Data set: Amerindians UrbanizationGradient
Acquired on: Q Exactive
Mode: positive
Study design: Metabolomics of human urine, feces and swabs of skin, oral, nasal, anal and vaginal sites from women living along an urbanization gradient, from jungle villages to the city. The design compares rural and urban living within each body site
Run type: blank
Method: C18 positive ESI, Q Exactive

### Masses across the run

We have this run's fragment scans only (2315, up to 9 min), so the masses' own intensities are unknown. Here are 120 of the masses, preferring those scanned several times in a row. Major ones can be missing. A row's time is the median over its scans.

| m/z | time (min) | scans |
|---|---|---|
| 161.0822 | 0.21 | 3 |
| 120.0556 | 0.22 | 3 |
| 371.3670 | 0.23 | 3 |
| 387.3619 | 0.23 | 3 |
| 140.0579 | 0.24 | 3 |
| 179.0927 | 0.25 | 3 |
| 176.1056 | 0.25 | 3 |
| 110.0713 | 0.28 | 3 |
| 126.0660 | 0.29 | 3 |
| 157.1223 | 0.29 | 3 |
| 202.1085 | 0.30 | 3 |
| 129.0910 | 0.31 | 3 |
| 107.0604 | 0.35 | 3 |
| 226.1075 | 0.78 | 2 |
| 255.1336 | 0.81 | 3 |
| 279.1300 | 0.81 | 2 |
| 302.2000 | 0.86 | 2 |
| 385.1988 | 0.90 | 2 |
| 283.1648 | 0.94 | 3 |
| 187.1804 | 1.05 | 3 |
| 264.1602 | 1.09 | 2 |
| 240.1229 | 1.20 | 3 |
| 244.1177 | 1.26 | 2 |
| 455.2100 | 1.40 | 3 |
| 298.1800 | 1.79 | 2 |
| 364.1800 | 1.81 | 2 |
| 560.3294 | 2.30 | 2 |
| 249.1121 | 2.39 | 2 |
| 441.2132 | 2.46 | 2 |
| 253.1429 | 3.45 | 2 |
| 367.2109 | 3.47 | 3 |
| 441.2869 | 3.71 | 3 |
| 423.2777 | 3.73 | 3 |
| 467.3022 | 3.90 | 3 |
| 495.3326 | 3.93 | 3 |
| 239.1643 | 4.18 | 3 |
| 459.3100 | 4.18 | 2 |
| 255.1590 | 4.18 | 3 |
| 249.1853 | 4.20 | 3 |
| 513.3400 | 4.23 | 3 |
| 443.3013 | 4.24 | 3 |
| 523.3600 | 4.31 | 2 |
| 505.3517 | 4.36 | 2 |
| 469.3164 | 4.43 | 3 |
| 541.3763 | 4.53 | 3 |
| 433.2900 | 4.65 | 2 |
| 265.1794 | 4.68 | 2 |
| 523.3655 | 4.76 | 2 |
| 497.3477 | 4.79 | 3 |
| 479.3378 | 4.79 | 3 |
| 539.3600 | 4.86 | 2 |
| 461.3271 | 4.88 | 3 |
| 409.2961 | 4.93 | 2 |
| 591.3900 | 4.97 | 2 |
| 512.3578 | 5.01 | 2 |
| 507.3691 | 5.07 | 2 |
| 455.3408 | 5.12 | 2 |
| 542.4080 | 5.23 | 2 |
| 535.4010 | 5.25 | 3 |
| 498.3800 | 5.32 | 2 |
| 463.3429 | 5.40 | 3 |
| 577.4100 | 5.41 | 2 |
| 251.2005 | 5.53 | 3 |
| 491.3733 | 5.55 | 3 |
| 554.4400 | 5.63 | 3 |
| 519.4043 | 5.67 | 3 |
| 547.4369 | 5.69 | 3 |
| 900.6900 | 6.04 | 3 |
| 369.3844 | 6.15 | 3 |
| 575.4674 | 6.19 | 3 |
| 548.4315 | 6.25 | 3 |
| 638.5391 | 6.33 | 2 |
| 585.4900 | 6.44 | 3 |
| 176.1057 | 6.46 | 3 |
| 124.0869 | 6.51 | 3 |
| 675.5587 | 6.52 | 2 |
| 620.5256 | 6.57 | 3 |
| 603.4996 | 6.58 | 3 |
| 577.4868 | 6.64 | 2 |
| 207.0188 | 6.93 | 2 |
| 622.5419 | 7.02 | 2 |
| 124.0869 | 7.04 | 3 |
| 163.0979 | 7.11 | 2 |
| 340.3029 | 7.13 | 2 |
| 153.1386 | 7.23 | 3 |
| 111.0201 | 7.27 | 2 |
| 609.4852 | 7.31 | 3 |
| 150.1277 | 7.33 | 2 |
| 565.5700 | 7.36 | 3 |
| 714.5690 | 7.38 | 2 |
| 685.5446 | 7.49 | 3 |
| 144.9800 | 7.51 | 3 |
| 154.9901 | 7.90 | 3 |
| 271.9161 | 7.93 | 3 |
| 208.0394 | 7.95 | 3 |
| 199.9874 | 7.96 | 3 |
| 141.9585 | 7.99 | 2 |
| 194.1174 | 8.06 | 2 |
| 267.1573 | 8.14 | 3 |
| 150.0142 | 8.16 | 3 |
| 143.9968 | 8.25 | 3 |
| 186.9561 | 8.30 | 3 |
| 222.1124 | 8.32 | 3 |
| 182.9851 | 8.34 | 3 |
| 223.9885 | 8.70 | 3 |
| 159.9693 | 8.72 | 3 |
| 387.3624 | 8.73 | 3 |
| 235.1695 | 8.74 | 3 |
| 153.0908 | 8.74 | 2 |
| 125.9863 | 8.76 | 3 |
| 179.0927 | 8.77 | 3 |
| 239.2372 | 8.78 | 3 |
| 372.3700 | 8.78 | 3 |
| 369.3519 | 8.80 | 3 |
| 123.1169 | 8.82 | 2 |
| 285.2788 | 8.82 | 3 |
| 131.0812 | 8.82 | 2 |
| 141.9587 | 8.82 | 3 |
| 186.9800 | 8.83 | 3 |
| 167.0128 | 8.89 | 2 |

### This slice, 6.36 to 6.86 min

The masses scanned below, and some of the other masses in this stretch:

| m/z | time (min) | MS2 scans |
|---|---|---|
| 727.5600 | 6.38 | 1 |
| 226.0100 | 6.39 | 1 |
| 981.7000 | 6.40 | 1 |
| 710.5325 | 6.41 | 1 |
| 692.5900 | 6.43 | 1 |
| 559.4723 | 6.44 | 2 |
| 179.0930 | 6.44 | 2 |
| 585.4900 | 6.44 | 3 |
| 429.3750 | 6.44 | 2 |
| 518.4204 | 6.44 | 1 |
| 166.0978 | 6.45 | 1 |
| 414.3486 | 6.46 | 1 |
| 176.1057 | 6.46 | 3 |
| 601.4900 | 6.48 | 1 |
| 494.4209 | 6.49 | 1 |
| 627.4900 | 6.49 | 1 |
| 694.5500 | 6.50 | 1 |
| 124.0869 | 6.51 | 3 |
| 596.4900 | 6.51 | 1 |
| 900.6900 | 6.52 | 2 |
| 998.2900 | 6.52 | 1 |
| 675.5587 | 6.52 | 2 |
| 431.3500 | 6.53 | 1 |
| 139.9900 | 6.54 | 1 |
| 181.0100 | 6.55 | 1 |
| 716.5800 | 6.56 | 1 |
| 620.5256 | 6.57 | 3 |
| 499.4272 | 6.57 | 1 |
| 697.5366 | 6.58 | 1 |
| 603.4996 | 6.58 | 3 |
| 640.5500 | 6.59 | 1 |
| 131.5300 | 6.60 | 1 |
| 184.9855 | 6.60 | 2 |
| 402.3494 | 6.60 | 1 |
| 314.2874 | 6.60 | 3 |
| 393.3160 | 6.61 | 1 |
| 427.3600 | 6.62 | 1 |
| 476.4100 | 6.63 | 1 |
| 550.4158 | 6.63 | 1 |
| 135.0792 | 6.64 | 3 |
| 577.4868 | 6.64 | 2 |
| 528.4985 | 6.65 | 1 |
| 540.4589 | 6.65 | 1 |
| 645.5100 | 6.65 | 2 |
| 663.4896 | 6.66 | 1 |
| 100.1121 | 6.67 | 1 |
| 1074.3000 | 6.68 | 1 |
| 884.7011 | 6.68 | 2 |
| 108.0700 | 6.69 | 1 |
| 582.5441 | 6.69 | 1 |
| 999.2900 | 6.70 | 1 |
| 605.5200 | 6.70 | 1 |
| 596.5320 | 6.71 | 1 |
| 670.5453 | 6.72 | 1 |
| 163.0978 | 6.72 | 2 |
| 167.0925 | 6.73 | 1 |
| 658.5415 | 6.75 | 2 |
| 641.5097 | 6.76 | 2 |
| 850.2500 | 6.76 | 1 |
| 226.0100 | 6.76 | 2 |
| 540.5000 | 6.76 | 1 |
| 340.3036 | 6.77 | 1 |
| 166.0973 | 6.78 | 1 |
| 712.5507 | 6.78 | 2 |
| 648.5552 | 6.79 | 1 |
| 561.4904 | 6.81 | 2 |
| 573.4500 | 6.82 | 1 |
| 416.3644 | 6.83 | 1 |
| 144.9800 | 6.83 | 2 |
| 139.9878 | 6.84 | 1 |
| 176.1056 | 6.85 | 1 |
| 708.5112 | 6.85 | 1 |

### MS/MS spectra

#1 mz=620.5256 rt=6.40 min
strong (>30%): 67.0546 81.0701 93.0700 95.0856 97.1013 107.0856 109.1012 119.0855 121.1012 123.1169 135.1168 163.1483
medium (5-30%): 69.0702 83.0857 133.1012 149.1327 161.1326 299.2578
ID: Ion formula probably C38H70NO5+. Estimated probability 0.53.
Peak assignments:
- 299.2578 C18H35O3+
- 163.1483 C12H19+
- 161.1326 C12H17+
- 149.1327 C11H17+
- 135.1168 C10H15+
- 123.1169 C9H15+
- 119.0855 C9H11+
- 109.1012 C8H13+
- 107.0856 C8H11+
- 97.1013 C7H13+
- 95.0856 C7H11+
- 93.0700 C7H9+
- 83.0857 C6H11+
- 81.0701 C6H9+
- 69.0702 C5H9+
- 67.0546 C5H7+

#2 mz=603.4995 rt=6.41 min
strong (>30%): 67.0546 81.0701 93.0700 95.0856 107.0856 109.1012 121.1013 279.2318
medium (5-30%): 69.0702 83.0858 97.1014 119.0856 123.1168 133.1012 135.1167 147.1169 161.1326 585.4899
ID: Ion formula probably C38H67O5+. Estimated probability 0.78.
Peak assignments:
- 585.4899 C38H65O4+ (loss of H2O)
- 279.2318 C18H31O2+
- 161.1326 C12H17+
- 147.1169 C11H15+
- 135.1167 C10H15+
- 123.1168 C9H15+
- 119.0856 C9H11+
- 109.1012 C8H13+
- 107.0856 C8H11+
- 97.1014 C7H13+
- 95.0856 C7H11+
- 93.0700 C7H9+
- 83.0858 C6H11+
- 81.0701 C6H9+
- 69.0702 C5H9+
- 67.0546 C5H7+

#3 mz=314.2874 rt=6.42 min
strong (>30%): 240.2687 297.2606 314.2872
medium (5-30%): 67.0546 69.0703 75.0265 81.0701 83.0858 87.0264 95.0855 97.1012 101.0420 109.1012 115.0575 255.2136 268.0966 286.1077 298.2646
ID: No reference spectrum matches. Ranked ion formulas (unconfirmed): C19H40NS+, score 0.58. If right, neutral C19H39NS, [M+H]+. Assuming C19H40NS+: peaks explained: 297.2606 C19H37S+, 255.2136 C16H31S+, 240.2687 C16H34N+, 115.0575 C6H11S+, 109.1012 C8H13+, 101.0420 C5H9S+, 97.1012 C7H13+, 95.0855 C7H11+, 87.0264 C4H7S+, 83.0858 C6H11+, 81.0701 C6H9+, 75.0265 C3H7S+, 69.0703 C5H9+, 67.0546 C5H7+. Precursor loses NH3 to 297.2606, C3H9N to 255.2136.

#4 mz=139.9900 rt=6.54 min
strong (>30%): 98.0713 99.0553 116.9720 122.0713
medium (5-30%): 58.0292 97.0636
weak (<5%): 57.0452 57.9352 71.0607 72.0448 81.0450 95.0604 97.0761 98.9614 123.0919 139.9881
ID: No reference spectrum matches. No confident formula.

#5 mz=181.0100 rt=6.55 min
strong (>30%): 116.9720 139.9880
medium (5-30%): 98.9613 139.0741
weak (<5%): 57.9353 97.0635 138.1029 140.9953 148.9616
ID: Likely inorganic or metal-containing ion. This scan alone may not settle the call. Estimated probability 0.77.

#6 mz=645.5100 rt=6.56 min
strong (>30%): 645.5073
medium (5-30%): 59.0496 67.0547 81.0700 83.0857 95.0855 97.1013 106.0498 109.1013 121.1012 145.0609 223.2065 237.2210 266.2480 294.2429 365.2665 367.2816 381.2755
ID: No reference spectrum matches. No confident formula. By mass alone: 145.0609 C5H9N2O3+, 109.1013 C8H13+, 106.0498 C3H8NO3+, 97.1013 C7H13+, 95.0855 C7H11+, 83.0857 C6H11+, 81.0700 C6H9+, 67.0547 C5H7+, 59.0496 C3H7O+.

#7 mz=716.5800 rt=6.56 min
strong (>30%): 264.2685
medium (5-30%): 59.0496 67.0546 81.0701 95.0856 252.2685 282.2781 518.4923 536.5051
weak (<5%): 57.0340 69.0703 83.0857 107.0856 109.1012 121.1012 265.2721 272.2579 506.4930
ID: Ion formula probably C44H78NO6+. This scan alone may not settle the call. Estimated probability 0.80.
Peak assignments:
- 536.5051 C34H66NO3+ (loss of C10H12O3)
- 518.4923 C34H64NO2+ (loss of C10H14O4)
- 282.2781 C18H36NO+
- 264.2685 C18H34N+
- 252.2685 C17H34N+
- 109.1012 C8H13+
- 95.0856 C7H11+
- 81.0701 C6H9+
- 69.0703 C5H9+
- 67.0546 C5H7+
- 59.0496 C3H7O+

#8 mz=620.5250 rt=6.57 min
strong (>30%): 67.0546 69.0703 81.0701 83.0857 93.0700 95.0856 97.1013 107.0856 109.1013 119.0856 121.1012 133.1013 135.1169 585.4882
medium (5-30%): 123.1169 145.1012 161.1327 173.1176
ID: Ion formula probably C38H70NO5+. Estimated probability 0.53.
Peak assignments:
- 585.4882 C38H65O4+ (loss of H2O + NH3)
- 173.1176 C9H17O3+
- 161.1327 C12H17+
- 145.1012 C11H13+
- 135.1169 C10H15+
- 123.1169 C9H15+
- 119.0856 C9H11+
- 109.1013 C8H13+
- 107.0856 C8H11+
- 97.1013 C7H13+
- 95.0856 C7H11+
- 93.0700 C7H9+
- 83.0857 C6H11+
- 81.0701 C6H9+
- 69.0703 C5H9+
- 67.0546 C5H7+

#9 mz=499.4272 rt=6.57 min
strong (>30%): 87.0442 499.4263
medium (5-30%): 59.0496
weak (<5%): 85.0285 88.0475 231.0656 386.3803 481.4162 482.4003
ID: Ion C32H55N2O2+, likely [M+H]+ of C32H54N2O2; structure open. This scan alone may not settle the call. Estimated probability 0.78.
Structure candidates for C32H54N2O2 [M+H]+, most likely first:
- N-behenoyl-5-hydroxytryptamide, CCCCCCCCCCCCCCCCCCCCCC(=O)NCCc1c[nH]c2ccc(O)cc12 31%
- none of these 69%
Peak assignments:
- 499.4263 precursor
- 482.4003 C32H52NO2+ (loss of NH3)
- 481.4162 C32H53N2O+ (loss of H2O)
- 87.0442 C4H7O2+
- 85.0285 C4H5O2+
- 59.0496 C3H7O+

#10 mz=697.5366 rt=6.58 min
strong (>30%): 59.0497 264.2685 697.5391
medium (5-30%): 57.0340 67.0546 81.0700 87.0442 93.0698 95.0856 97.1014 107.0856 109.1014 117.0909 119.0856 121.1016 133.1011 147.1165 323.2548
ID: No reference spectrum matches. Ranked ion formulas (unconfirmed): C39H73N2O8+, score 0.18. By mass alone: 147.1165 C11H15+, 119.0856 C9H11+, 109.1014 C8H13+, 107.0856 C8H11+, 97.1014 C7H13+, 95.0856 C7H11+, 93.0698 C7H9+, 87.0442 C4H7O2+, 81.0700 C6H9+, 67.0546 C5H7+, 59.0497 C3H7O+, 57.0340 C3H5O+.

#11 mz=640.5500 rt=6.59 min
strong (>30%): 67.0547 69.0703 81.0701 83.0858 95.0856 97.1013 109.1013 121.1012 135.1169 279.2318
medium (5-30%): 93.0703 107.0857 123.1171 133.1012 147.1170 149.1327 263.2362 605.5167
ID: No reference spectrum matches. Ranked ion formulas (unconfirmed): C38H74NO6+, score 0.71. If right, neutral C38H70O6, [M+NH4]+. Assuming C38H74NO6+: fragments: 605.5167 C38H69O5+, 279.2318 C18H31O2+, 263.2362 C18H31O+, 149.1327 C11H17+, 147.1170 C11H15+, 135.1169 C10H15+, 123.1171 C9H15+, 109.1013 C8H13+, 107.0857 C8H11+, 97.1013 C7H13+, 95.0856 C7H11+, 93.0703 C7H9+, 83.0858 C6H11+, 81.0701 C6H9+, 69.0703 C5H9+, 67.0547 C5H7+.

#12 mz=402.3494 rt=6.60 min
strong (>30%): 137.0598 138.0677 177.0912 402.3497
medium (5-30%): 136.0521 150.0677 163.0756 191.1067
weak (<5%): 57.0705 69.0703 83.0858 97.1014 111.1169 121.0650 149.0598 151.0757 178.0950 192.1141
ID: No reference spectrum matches. Ranked ion formulas (unconfirmed): C23H49NO2P+, score 0.11. By mass alone: 83.0858 C6H11+, 69.0703 C5H9+.

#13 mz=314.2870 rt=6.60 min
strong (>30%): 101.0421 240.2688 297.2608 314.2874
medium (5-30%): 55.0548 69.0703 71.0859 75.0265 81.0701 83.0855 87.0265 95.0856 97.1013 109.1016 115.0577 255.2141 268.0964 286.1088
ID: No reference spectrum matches. Ranked ion formulas (unconfirmed): C19H40NS+, score 0.58. If right, neutral C19H39NS, [M+H]+. Assuming C19H40NS+: peaks explained: 297.2608 C19H37S+, 255.2141 C16H31S+, 240.2688 C16H34N+, 115.0577 C6H11S+, 109.1016 C8H13+, 101.0421 C5H9S+, 97.1013 C7H13+, 95.0856 C7H11+, 87.0265 C4H7S+, 83.0855 C6H11+, 81.0701 C6H9+, 75.0265 C3H7S+, 71.0859 C5H11+, 69.0703 C5H9+, 55.0548 C4H7+. Precursor loses NH3 to 297.2608, C3H9N to 255.2141.

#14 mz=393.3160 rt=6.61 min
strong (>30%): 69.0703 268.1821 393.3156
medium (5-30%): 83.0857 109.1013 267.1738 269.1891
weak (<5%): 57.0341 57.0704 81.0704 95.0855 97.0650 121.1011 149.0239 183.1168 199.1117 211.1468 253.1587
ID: [M+H]+ of C28H40O; best candidate, uncertain: Ergosta-4,6,8(14),22-tetraen-3-one, CC(C)C(C)C=CC(C)C1CCC2=C3C=CC4=CC(=O)CCC4(C)C3CCC21C. Estimated probability 0.66.
Structure candidates for C28H40O [M+H]+, most likely first:
- Ergosta-4,6,8(14),22-tetraen-3-one, CC(C)C(C)C=CC(C)C1CCC2=C3C=CC4=CC(=O)CCC4(C)C3CCC21C 66%
- none of these 34%
Peak assignments:
- 393.3156 precursor
- 269.1891 C19H25O+ (loss of C9H16)
- 268.1821 C19H24O+•
- 267.1738 C19H23O+ (loss of C9H18)
- 253.1587 C18H21O+ (loss of C10H20)
- 199.1117 C14H15O+ (loss of C14H26)
- 183.1168 C14H15+
- 109.1013 C8H13+
- 95.0855 C7H11+
- 83.0857 C6H11+
- 81.0704 C6H9+
- 69.0703 C5H9+
- 57.0704 C4H9+

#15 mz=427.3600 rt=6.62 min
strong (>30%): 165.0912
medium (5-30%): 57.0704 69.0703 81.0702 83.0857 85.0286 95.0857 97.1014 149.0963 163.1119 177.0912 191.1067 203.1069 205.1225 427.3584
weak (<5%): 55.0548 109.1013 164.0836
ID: Tentatively CC(C)=CCCC(C)=CCCC(C)CCCC1(C)CCc2c(C)c(O)c(C)c(C)c2O1 or a related isomer (C29H46O2, [M+H]+). Estimated probability 0.51. Likely class: Prenol lipids.
Structure candidates for C29H46O2 [M+H]+, most likely first:
- CC(C)=CCCC(C)=CCCC(C)CCCC1(C)CCc2c(C)c(O)c(C)c(C)c2O1 30%
- none of these 70%
Peak assignments:
- 427.3584 precursor
- 205.1225 C13H17O2+
- 203.1069 C13H15O2+
- 191.1067 C12H15O2+
- 177.0912 C11H13O2+
- 165.0912 C10H13O2+
- 163.1119 C11H15O+
- 149.0963 C10H13O+
- 109.1013 C8H13+
- 97.1014 C7H13+
- 95.0857 C7H11+
- 85.0286 C4H5O2+
- 83.0857 C6H11+
- 81.0702 C6H9+
- 69.0703 C5H9+
- 57.0704 C4H9+

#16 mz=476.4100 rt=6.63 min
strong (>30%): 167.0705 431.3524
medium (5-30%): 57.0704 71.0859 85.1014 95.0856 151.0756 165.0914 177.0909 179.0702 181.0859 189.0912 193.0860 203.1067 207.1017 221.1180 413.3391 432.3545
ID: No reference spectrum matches. Ranked ion formulas (unconfirmed): C30H54NO3+, score 0.78. If right, neutral C30H53NO3, [M+H]+. Assuming C30H54NO3+: peaks explained: 431.3524 C28H47O3+, 413.3391 C28H45O2+, 221.1180 C13H17O3+, 207.1017 C12H15O3+, 203.1067 C13H15O2+, 193.0860 C11H13O3+, 189.0912 C12H13O2+, 181.0859 C10H13O3+, 179.0702 C10H11O3+, 177.0909 C11H13O2+, 167.0705 C9H11O3+, 165.0914 C10H13O2+, 151.0756 C9H11O2+, 95.0856 C7H11+, 85.1014 C6H13+, 71.0859 C5H11+, 57.0704 C4H9+. Precursor loses C2H7N to 431.3524.

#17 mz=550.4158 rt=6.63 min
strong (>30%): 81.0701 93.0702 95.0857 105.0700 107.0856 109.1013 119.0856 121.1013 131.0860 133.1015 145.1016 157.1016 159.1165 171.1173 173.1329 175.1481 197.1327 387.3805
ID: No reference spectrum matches. No confident formula. By mass alone: 173.1329 C13H17+, 171.1173 C13H15+, 159.1165 C12H15+, 157.1016 C12H13+, 145.1016 C11H13+, 131.0860 C10H11+, 119.0856 C9H11+, 109.1013 C8H13+, 107.0856 C8H11+, 105.0700 C8H9+, 95.0857 C7H11+, 93.0702 C7H9+, 81.0701 C6H9+.

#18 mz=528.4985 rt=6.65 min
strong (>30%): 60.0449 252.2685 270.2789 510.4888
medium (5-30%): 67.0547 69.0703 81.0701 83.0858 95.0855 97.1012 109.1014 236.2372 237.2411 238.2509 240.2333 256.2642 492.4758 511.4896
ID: Ion C32H66NO4+, likely [M+H]+ of C32H65NO4; structure open. Estimated probability 0.97. Likely class: Sphingolipids.
Peak assignments:
- 510.4888 C32H64NO3+ (loss of H2O)
- 492.4758 C32H62NO2+ (loss of 2 H2O)
- 270.2789 C17H36NO+
- 256.2642 C16H34NO+
- 252.2685 C17H34N+
- 240.2333 C15H30NO+
- 236.2372 C16H30N+
- 109.1014 C8H13+
- 97.1012 C7H13+
- 95.0855 C7H11+
- 83.0858 C6H11+
- 81.0701 C6H9+
- 69.0703 C5H9+
- 67.0547 C5H7+
- 60.0449 C2H6NO+

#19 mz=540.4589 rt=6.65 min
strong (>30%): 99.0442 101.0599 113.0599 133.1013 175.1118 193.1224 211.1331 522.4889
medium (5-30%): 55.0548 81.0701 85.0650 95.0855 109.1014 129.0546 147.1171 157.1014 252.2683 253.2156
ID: Ion formula probably C32H62NO5+. Estimated probability 0.58.
Peak assignments:
- 253.2156 C16H29O2+
- 252.2683 C17H34N+
- 211.1331 C12H19O3+
- 193.1224 C12H17O2+
- 175.1118 C12H15O+
- 157.1014 C12H13+
- 147.1171 C11H15+
- 129.0546 C6H9O3+
- 113.0599 C6H9O2+
- 109.1014 C8H13+
- 101.0599 C5H9O2+
- 99.0442 C5H7O2+
- 95.0855 C7H11+
- 85.0650 C5H9O+
- 81.0701 C6H9+
- 55.0548 C4H7+

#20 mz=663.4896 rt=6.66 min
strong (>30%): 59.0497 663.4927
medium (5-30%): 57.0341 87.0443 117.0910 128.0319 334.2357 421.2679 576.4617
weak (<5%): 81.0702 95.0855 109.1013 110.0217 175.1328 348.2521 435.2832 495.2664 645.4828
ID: Ion C36H68N2NaO7+, likely [M+Na]+ of C36H68N2O7; structure open. Estimated probability 0.98.
Structure candidates for C36H68N2O7 [M+Na]+, most likely first:
- CC(C)CCCCCCCCCCCC(=O)OC(CCCCCCCCCCC(C)C)CC(=O)NCC(=O)NC(CO)C(=O)O 19%
- CC(C)CCCCCCCCCCCC(CC(=O)NCC(=O)NC(CO)C(=O)O)OC(=O)CCCCCCCCCCC(C)C (in silico) 4%
- Topostin D (D640), CCCCCCCCCCCCCC(CC(=O)NCC(=O)NC(CO)C(=O)O)OC(=O)CCCCCCCCCCCC(C)C 4%
- NAGlySer 15:0/16:0, CCCCCCCCCCCCCCC(=O)OC(CCCCCCCC)CCCCCCC(=O)NCC(=O)NC(CO)C(=O)O 4%
- none of these 69%
Peak assignments:
- 663.4927 precursor
- 645.4828 C36H66N2NaO6+ (loss of H2O)
- 435.2832 C22H40N2NaO5+
- 421.2679 C21H38N2NaO5+
- 175.1328 C9H19O3+
- 128.0319 C3H7NNaO3+
- 117.0910 C6H13O2+
- 110.0217 C3H5NNaO2+
- 109.1013 C8H13+
- 95.0855 C7H11+
- 87.0443 C4H7O2+
- 81.0702 C6H9+
- 59.0497 C3H7O+
- 57.0341 C3H5O+

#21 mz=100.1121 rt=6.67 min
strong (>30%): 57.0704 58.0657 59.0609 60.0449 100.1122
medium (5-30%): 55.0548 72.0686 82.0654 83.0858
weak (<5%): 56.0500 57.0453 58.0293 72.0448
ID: Ion C6H14N+, likely [M+H]+ of C6H13N; structure open.

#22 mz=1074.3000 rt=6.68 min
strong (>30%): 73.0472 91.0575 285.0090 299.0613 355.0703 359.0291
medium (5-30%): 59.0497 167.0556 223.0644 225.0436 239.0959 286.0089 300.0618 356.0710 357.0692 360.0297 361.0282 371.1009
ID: Likely siloxane background ion. Estimated probability 0.95.

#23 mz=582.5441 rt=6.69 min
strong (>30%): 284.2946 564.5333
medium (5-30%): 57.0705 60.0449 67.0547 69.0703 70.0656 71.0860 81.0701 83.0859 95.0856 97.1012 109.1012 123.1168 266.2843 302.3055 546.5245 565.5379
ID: Tentatively the lipid Cer 36:1;O3 (C36H71NO4, [M+H]+). Estimated probability 0.55.
Peak assignments:
- 564.5333 C36H70NO3+ (loss of H2O)
- 546.5245 C36H68NO2+ (loss of 2 H2O)
- 302.3055 C18H40NO2+
- 284.2946 C18H38NO+
- 266.2843 C18H36N+
- 123.1168 C9H15+
- 109.1012 C8H13+
- 97.1012 C7H13+
- 95.0856 C7H11+
- 83.0859 C6H11+
- 81.0701 C6H9+
- 71.0860 C5H11+
- 70.0656 C4H8N+
- 69.0703 C5H9+
- 67.0547 C5H7+
- 60.0449 C2H6NO+
- 57.0705 C4H9+

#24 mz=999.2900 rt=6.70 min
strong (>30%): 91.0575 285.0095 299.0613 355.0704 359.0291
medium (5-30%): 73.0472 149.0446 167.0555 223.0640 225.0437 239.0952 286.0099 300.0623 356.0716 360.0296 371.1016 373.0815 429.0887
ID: Likely siloxane background ion. Estimated probability 0.95.

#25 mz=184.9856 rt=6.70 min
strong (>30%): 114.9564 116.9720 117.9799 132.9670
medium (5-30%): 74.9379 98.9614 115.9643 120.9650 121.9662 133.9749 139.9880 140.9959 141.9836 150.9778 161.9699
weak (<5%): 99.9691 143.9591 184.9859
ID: Likely inorganic or metal-containing ion. Estimated probability 0.80.

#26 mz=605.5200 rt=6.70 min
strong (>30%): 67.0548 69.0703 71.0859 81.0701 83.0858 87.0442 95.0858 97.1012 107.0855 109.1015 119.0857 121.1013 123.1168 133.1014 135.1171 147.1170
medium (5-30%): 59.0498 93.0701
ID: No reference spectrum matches. Ranked ion formulas (unconfirmed): C32H69N4O6+, score 0.10. By mass alone: 147.1170 C11H15+, 135.1171 C10H15+, 123.1168 C9H15+, 119.0857 C9H11+, 109.1015 C8H13+, 107.0855 C8H11+, 97.1012 C7H13+, 95.0858 C7H11+, 93.0701 C7H9+, 87.0442 C4H7O2+, 83.0858 C6H11+, 81.0701 C6H9+, 71.0859 C5H11+, 69.0703 C5H9+, 67.0548 C5H7+, 59.0498 C3H7O+.

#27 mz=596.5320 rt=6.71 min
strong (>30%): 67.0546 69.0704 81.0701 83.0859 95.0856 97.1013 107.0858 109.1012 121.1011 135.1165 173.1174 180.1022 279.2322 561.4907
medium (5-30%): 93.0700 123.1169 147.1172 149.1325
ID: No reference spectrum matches. No confident formula. By mass alone: 149.1325 C11H17+, 147.1172 C11H15+, 135.1165 C10H15+, 123.1169 C9H15+, 109.1012 C8H13+, 107.0858 C8H11+, 97.1013 C7H13+, 95.0856 C7H11+, 93.0700 C7H9+, 83.0859 C6H11+, 81.0701 C6H9+, 69.0704 C5H9+, 67.0546 C5H7+.

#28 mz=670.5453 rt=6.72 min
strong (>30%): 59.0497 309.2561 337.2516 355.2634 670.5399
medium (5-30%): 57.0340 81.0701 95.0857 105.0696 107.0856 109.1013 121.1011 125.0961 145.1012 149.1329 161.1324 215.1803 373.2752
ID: Ion C42H72NO5+, likely [M+NH4]+ of C42H68O5; structure open. This scan alone may not settle the call. Estimated probability 0.75.
Structure candidates for C42H68O5 [M+NH4]+, most likely first:
- CCCCCC=CCC=CCCCCCCCC(=O)OC1CCC2(C)C(CCC3C2CC(=O)C2(C)C(C(C)CCC(=O)O)CCC32)C1 (in silico) 12%
- none of these 88%
Peak assignments:
- 670.5399 precursor
- 373.2752 C24H37O3+
- 355.2634 C24H35O2+
- 337.2516 C24H33O+
- 309.2561 C23H33+
- 215.1803 C16H23+
- 161.1324 C12H17+
- 149.1329 C11H17+
- 145.1012 C11H13+
- 125.0961 C8H13O+
- 109.1013 C8H13+
- 107.0856 C8H11+
- 105.0696 C8H9+
- 95.0857 C7H11+
- 81.0701 C6H9+
- 59.0497 C3H7O+
- 57.0340 C3H5O+

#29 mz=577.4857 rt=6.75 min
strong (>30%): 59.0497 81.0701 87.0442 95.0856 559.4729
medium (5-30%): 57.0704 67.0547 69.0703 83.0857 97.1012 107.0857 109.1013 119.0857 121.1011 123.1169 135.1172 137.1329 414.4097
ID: Ion formula probably C36H65O5+. This scan alone may not settle the call. Estimated probability 0.56.
Structure candidates for C36H64O5 [M+H]+, most likely first:
- CCCCCC(=O)OC1CCC2(C)C(CCC3(C)C2CC(O)C2C(C(C)(O)CCCC(C)(C)O)CCC23C)C1(C)C 10%
- none of these 90%
Peak assignments:
- 559.4729 C36H63O4+ (loss of H2O)
- 137.1329 C10H17+
- 135.1172 C10H15+
- 123.1169 C9H15+
- 119.0857 C9H11+
- 109.1013 C8H13+
- 107.0857 C8H11+
- 97.1012 C7H13+
- 95.0856 C7H11+
- 87.0442 C4H7O2+
- 83.0857 C6H11+
- 81.0701 C6H9+
- 69.0703 C5H9+
- 67.0547 C5H7+
- 59.0497 C3H7O+
- 57.0704 C4H9+

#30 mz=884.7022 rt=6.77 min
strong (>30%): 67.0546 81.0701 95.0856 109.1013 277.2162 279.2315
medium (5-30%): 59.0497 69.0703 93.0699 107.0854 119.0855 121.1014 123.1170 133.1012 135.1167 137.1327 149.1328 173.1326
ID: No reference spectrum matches. No confident formula. By mass alone: 173.1326 C13H17+, 149.1328 C11H17+, 137.1327 C10H17+, 135.1167 C10H15+, 123.1170 C9H15+, 119.0855 C9H11+, 109.1013 C8H13+, 107.0854 C8H11+, 95.0856 C7H11+, 93.0699 C7H9+, 81.0701 C6H9+, 69.0703 C5H9+, 67.0546 C5H7+, 59.0497 C3H7O+.

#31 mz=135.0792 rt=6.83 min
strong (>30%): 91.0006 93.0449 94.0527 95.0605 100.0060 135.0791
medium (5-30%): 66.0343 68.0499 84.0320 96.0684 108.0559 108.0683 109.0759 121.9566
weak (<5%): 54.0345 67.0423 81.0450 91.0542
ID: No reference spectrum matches. No confident formula. Precursor loses HCN to 108.0683. By mass alone: 95.0605 C5H7N2+, 93.0449 C5H5N2+, 91.0542 C7H7+, 68.0499 C4H6N+, 66.0343 C4H4N+.

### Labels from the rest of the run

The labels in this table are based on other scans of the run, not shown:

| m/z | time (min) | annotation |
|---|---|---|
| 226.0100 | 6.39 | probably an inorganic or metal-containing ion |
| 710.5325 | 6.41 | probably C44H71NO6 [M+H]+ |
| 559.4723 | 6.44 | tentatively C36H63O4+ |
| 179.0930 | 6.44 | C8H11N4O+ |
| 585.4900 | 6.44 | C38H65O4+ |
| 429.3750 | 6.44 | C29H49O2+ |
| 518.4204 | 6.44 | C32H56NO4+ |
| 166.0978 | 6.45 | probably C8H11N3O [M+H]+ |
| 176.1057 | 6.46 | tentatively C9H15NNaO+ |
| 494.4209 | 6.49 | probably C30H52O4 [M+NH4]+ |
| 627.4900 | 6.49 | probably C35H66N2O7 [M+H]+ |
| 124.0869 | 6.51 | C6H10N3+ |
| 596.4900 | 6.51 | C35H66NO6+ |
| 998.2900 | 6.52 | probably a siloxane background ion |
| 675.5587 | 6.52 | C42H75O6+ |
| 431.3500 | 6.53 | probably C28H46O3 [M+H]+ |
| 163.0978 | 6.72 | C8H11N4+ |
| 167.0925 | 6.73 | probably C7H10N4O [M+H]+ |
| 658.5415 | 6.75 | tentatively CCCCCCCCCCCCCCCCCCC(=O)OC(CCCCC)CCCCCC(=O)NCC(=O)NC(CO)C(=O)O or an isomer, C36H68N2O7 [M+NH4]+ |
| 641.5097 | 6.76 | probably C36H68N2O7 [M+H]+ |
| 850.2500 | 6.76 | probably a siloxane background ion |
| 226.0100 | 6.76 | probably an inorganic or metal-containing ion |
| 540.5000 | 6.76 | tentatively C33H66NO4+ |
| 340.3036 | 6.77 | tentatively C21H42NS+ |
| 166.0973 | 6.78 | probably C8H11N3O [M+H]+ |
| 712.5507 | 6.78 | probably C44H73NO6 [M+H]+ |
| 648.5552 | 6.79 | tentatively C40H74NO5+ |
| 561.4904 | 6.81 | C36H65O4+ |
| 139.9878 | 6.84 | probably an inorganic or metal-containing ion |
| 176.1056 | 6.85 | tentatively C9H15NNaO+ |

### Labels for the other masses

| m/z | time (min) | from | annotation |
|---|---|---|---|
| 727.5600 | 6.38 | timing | probably [M+NH4]+ of the molecule that gives 710.5325 (C44H71NO6) |
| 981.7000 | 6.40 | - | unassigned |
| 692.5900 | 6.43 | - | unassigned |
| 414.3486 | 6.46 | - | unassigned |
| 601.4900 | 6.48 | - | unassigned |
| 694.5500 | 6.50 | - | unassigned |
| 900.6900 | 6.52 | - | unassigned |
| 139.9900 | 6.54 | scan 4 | unassigned |
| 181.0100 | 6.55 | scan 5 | probably an inorganic or metal-containing ion |
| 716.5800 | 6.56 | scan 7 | tentatively C44H78NO6+ |
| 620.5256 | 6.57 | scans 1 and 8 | tentatively C38H70NO5+ |
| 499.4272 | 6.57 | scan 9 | probably C32H54N2O2 [M+H]+ |
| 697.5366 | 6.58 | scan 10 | unassigned |
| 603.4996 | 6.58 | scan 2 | tentatively C38H67O5+ |
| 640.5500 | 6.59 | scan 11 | unassigned |
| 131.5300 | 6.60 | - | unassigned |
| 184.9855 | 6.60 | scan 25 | probably an inorganic or metal-containing ion |
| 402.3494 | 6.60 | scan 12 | unassigned |
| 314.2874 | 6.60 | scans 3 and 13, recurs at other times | unassigned (perhaps background, or a peak's tail) |
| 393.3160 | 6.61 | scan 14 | tentatively Ergosta-4,6,8(14),22-tetraen-3-one, C28H40O [M+H]+ |
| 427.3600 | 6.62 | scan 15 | tentatively CC(C)=CCCC(C)=CCCC(C)CCCC1(C)CCc2c(C)c(O)c(C)c(C)c2O1 or an isomer, C29H46O2 [M+H]+ |
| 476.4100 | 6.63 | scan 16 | unassigned |
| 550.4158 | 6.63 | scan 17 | unassigned |
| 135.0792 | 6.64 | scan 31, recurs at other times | unassigned (perhaps background, or a peak's tail) |
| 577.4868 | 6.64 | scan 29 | tentatively C36H65O5+ |
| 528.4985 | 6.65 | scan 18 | probably C32H65NO4 [M+H]+ |
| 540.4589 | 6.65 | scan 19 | tentatively C32H62NO5+ |
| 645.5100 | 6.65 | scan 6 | unassigned |
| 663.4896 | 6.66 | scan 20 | probably C36H68N2O7 [M+Na]+ |
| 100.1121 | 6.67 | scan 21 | probably C6H13N [M+H]+ |
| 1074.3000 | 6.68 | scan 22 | probably a siloxane background ion |
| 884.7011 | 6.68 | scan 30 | unassigned |
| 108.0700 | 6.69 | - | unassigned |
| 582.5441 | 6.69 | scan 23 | tentatively Cer 36:1;O3, C36H71NO4 [M+H]+ |
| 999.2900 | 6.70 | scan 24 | probably a siloxane background ion |
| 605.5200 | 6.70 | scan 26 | unassigned |
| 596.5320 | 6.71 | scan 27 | unassigned |
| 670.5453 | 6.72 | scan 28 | probably C42H68O5 [M+NH4]+ |
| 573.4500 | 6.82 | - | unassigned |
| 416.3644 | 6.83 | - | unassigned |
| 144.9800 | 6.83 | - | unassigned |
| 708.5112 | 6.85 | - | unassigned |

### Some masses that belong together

- At 6.41 min, 2 masses probably come from one molecule, C44H71NO6: 710.5325 [M+H]+ and 727.5600 [M+NH4]+.